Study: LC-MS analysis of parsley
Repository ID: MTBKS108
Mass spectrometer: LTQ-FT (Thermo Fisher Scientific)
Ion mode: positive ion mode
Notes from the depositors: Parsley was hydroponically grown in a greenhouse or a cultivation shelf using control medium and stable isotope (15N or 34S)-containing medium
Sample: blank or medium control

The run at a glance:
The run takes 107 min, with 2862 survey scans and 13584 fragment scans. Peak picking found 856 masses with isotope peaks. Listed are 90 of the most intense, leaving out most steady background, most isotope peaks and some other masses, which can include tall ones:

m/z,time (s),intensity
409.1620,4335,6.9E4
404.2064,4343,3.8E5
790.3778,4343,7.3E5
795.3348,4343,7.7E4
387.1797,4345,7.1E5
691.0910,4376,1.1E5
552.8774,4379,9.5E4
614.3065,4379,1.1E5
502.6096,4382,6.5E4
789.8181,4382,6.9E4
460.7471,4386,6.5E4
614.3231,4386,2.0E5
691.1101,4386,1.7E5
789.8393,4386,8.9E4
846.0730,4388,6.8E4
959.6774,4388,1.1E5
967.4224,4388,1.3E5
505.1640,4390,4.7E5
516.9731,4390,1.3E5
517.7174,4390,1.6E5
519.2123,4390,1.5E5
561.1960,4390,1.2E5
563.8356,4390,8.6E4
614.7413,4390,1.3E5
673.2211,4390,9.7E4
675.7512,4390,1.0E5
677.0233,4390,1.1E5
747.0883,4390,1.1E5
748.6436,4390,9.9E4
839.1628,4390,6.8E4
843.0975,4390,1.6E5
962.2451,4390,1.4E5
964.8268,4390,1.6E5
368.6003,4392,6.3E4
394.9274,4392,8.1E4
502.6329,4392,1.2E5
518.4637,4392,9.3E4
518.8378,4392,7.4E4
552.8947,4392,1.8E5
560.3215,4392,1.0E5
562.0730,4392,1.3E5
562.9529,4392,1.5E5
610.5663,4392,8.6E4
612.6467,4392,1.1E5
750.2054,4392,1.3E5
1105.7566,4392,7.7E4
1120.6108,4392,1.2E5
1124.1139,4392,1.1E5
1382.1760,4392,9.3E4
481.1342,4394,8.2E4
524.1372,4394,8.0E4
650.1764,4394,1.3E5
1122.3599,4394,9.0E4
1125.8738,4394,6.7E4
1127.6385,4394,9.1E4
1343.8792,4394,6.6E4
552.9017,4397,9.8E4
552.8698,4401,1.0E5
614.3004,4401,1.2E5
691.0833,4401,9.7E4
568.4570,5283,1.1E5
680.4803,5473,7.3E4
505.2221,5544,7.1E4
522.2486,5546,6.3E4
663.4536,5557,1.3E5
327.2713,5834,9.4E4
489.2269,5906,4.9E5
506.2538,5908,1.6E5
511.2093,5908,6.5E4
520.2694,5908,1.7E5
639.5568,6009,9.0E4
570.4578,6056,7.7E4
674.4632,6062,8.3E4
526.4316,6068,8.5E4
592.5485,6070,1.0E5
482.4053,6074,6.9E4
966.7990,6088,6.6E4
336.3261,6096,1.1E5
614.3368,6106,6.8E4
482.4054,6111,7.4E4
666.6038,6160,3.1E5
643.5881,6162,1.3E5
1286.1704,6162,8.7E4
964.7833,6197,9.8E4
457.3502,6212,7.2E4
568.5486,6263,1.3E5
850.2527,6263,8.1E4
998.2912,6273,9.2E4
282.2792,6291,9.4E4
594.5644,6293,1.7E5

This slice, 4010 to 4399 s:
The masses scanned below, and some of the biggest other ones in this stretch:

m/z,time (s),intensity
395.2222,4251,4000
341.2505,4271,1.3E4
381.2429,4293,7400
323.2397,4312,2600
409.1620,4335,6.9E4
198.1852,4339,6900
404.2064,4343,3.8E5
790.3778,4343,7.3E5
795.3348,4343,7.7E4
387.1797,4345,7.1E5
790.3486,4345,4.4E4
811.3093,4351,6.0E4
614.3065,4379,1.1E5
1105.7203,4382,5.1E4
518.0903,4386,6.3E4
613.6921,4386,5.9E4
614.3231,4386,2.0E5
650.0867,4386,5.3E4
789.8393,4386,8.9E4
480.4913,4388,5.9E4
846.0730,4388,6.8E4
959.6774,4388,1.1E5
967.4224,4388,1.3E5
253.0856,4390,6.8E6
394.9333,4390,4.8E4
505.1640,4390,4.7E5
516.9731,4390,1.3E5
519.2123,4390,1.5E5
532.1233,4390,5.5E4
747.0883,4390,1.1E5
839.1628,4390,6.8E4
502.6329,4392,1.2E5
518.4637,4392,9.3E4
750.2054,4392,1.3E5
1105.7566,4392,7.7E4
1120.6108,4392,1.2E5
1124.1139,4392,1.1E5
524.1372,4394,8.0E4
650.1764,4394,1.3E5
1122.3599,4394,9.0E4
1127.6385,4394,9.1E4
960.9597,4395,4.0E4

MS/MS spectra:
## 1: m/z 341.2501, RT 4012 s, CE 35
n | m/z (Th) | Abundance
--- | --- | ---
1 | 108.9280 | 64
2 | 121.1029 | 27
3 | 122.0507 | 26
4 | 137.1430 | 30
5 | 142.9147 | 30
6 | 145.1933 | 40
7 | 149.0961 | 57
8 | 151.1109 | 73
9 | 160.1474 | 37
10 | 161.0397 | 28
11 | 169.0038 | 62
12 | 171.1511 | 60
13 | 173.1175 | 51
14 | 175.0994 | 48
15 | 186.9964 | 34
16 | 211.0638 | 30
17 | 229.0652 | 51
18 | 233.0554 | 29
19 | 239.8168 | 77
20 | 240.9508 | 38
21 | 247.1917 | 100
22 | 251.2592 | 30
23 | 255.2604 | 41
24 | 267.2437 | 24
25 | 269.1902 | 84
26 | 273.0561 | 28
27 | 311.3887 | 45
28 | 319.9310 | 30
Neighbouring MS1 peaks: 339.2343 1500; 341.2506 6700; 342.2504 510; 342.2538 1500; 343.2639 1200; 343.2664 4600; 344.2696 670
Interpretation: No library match. Formula: undetermined.

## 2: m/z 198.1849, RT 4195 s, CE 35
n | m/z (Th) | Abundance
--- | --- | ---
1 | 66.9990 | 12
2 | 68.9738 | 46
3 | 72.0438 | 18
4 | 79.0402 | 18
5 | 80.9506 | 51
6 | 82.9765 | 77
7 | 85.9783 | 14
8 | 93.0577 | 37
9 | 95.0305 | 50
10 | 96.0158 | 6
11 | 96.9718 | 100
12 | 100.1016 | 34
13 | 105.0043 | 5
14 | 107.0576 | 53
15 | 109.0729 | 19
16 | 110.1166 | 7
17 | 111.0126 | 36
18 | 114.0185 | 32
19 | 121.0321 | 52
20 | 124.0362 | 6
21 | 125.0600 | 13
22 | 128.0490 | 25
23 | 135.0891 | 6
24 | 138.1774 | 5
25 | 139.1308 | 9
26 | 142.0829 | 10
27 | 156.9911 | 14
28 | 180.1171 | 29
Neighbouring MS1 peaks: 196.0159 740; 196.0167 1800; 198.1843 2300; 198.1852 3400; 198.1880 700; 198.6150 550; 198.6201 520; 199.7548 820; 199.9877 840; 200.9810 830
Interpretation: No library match. Formula: undetermined. By mass alone: 72.0438 C3H6NO+. The spectrum may be mixed.

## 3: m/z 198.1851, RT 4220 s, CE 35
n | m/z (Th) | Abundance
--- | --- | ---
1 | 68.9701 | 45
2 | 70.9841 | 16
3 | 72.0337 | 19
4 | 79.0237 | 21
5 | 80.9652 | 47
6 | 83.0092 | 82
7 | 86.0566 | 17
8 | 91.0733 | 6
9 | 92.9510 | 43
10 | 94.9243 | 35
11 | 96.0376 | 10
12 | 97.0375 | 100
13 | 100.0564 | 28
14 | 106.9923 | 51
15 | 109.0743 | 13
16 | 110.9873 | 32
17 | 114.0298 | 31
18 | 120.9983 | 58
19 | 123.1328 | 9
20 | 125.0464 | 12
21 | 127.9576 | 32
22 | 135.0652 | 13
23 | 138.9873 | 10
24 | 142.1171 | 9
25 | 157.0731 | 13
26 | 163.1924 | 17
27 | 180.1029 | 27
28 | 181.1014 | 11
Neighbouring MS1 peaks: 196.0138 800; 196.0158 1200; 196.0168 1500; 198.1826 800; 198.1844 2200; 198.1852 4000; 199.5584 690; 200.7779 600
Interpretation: Best ion formula, uncertain: C12H24NO+. Much of the strong signal is not assigned to this ion.

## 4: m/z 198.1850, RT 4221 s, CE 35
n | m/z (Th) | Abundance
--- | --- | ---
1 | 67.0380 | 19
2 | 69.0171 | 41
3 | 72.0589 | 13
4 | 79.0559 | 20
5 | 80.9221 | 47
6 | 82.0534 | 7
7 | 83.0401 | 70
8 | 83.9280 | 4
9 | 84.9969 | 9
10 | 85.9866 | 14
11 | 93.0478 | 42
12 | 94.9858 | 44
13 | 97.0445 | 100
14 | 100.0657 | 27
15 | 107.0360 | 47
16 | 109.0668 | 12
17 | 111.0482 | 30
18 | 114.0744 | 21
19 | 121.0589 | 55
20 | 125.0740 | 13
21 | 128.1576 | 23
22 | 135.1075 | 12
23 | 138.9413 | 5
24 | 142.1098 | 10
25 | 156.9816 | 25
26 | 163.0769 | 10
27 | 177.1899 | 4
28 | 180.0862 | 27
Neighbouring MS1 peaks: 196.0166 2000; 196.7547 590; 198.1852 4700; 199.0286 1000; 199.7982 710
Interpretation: Best ion formula, uncertain: C12H24NO+. Much of the strong signal is not assigned to this ion.

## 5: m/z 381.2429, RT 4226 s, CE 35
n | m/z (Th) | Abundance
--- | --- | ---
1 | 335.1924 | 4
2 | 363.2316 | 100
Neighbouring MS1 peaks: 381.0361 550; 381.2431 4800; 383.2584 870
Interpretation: Best ion formula, uncertain: C25H33O3+. Confidence 0.55.
Peaks:
  363.2316 = C25H31O2+ (loss of H2O)
Chance of each structure for C25H32O3 [M+H]+:
  CC12CCC3C4CCC(=O)C=C4CC(C4CC4)C3C1C1CC1C21CCC(=O)O1 0.17
  CC1CC2(C)C(=CC1=O)C1CC1C1C2CCC2(C)C1C1CC1C21CCC(=O)O1 0.03
  other 0.80

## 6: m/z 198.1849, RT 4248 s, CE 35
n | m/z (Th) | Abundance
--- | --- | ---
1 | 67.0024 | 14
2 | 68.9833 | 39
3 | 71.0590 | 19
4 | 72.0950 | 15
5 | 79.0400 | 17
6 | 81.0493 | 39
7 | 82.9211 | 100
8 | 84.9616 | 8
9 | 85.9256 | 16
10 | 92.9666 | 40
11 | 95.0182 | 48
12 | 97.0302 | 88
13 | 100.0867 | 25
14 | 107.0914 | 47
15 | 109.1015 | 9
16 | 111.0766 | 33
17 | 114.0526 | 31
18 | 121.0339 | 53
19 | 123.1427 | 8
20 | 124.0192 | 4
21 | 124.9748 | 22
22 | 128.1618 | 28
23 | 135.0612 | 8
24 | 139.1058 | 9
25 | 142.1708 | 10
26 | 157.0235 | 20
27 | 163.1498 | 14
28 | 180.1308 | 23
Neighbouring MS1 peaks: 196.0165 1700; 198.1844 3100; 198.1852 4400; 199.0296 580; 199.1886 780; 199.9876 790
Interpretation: Best ion formula, uncertain: C12H24NO+. Much of the strong signal is not assigned to this ion.

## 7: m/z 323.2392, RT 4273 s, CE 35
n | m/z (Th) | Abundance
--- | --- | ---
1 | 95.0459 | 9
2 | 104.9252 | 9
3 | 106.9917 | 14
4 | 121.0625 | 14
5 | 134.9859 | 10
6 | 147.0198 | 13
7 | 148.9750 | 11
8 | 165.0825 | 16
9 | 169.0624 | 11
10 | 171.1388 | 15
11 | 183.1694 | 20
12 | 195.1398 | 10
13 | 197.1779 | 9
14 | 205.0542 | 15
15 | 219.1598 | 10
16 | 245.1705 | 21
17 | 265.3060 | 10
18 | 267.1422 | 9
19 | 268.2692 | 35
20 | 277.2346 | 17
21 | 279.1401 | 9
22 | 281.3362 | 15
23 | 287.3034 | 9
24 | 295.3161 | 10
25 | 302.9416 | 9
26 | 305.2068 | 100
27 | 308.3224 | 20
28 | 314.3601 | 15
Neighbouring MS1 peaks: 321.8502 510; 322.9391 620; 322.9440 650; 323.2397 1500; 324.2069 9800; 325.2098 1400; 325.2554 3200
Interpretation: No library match. Formula: undetermined. Precursor loses CH2O2 to 277.2346.

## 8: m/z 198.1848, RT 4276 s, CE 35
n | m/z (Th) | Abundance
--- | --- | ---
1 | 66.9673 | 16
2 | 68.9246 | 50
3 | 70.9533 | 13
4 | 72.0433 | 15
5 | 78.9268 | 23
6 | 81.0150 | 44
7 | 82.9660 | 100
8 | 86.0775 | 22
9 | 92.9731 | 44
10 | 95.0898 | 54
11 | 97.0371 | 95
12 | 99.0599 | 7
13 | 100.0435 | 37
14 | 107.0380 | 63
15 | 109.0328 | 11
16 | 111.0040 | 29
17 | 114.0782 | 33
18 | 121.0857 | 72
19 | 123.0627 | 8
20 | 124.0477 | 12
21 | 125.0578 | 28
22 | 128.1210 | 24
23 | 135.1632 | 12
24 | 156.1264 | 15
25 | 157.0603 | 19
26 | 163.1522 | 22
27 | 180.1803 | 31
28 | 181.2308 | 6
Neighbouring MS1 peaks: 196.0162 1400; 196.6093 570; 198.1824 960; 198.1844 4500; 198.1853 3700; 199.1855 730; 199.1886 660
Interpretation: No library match. Formula: undetermined. The spectrum may be mixed.

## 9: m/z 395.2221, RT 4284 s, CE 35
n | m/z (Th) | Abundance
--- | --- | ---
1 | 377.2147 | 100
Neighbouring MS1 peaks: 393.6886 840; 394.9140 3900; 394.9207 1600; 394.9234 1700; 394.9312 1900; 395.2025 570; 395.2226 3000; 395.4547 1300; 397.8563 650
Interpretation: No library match. Formula: undetermined. The spectrum may be mixed.

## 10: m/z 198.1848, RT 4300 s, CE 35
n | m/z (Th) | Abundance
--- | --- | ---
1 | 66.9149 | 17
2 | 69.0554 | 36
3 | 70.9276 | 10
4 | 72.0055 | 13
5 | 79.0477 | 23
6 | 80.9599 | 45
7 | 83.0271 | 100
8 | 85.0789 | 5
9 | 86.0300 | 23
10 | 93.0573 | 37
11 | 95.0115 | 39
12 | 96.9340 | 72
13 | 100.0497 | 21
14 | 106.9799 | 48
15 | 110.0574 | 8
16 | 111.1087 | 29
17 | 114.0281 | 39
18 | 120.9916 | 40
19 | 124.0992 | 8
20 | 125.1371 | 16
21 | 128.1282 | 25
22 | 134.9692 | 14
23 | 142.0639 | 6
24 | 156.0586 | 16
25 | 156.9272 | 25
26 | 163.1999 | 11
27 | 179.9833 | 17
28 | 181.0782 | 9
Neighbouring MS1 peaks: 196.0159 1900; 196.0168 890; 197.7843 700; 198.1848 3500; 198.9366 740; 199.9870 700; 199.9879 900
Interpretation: Best ion formula, uncertain: C12H24NO+. Much of the strong signal is not assigned to this ion.

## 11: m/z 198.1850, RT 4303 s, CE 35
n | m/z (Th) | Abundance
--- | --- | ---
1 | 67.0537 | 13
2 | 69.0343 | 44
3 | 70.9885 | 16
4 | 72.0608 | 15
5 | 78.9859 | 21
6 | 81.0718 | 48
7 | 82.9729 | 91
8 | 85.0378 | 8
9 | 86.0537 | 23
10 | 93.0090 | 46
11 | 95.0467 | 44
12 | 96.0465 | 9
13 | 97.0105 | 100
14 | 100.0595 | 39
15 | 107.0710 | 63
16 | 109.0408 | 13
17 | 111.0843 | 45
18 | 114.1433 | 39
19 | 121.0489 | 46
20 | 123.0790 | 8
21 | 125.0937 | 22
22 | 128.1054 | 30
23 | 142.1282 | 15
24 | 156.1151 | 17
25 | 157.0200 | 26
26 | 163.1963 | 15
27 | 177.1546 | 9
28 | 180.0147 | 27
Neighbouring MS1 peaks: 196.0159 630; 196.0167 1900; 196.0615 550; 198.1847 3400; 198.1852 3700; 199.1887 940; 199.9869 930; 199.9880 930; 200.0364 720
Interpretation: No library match. Formula: undetermined. By mass alone: 67.0537 C5H7+.

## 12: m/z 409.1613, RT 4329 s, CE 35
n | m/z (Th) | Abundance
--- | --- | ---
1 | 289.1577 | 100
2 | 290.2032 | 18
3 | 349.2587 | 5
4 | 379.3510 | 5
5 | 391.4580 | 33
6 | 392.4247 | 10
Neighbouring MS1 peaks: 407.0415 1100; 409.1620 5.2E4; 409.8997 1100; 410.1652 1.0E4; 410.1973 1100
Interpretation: Best ion formula, uncertain: C22H26NaO6+. Confidence 0.53.
Peaks:
  289.1577 = C21H21O+

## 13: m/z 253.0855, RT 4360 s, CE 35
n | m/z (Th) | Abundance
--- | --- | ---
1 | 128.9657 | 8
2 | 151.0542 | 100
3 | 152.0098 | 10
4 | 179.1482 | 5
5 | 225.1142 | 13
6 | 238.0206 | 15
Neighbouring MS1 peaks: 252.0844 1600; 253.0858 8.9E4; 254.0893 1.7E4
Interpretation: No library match. Formula candidates: C16H13O3+, score 0.43.

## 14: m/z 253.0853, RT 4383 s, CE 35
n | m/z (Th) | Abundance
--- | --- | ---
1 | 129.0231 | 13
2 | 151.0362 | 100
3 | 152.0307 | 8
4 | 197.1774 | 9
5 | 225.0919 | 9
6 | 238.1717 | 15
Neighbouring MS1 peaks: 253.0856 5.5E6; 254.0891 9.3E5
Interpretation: Best ion formula, uncertain: C16H13O3+. Much of the strong signal is not assigned to this ion.

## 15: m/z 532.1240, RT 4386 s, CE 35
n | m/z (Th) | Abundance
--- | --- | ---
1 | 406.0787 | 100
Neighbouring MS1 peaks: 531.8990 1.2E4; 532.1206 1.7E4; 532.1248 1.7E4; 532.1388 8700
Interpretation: Likely multiply charged ion. This ion alone may not settle the call. Confidence 0.90. The spectrum may be mixed.

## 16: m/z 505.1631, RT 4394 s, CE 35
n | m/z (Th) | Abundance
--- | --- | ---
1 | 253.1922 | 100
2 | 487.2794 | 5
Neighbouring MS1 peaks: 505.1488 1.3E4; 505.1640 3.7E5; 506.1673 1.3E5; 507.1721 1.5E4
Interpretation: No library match. Formula candidates: C25H30O9P+, score 0.32; C24H29N2O8S+, score 0.19.

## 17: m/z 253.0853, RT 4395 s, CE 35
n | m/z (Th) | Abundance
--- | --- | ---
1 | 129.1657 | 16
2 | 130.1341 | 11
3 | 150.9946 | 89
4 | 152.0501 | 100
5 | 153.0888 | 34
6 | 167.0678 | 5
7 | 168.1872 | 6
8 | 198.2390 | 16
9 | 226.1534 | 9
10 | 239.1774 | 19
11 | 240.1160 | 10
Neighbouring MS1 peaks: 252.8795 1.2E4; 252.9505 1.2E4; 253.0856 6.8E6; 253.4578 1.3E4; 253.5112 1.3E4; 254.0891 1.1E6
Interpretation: Best ion formula, uncertain: C16H13O3+. This scan alone may not settle the call. Much of the strong signal is not assigned to this ion.

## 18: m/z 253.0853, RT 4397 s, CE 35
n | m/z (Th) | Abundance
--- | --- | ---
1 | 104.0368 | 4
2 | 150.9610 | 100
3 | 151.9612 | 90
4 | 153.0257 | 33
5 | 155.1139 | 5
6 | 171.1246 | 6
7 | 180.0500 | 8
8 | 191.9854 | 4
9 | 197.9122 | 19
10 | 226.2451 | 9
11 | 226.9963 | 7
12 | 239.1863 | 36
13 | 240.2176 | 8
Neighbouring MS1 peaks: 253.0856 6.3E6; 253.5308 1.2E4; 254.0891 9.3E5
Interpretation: Best ion formula, uncertain: C16H13O3+. This scan alone may not settle the call. Much of the strong signal is not assigned to this ion.

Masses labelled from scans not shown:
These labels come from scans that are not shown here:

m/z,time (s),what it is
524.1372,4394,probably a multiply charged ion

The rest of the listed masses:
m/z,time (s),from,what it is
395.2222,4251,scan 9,not assigned
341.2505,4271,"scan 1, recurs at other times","not assigned (perhaps background, or a peak's tail)"
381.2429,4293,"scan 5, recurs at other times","tentatively C25H33O3+ (perhaps background, or a peak's tail)"
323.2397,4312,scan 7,not assigned
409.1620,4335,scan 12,tentatively C22H26NaO6+
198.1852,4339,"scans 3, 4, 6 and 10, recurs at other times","tentatively C12H24NO+ (the spectrum may be mixed) (perhaps background, or a peak's tail)"
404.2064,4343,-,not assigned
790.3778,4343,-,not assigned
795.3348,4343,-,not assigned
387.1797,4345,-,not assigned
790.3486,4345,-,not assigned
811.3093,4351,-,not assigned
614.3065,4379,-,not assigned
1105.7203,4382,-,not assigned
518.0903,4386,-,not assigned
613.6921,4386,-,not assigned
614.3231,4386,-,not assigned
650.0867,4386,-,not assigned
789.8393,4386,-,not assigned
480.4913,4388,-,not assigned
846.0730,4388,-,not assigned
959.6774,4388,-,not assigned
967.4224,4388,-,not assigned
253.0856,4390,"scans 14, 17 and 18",tentatively C16H13O3+ (the spectrum may be mixed)
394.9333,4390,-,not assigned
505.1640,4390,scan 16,not assigned
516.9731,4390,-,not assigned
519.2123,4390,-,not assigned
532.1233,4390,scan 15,probably a multiply charged ion
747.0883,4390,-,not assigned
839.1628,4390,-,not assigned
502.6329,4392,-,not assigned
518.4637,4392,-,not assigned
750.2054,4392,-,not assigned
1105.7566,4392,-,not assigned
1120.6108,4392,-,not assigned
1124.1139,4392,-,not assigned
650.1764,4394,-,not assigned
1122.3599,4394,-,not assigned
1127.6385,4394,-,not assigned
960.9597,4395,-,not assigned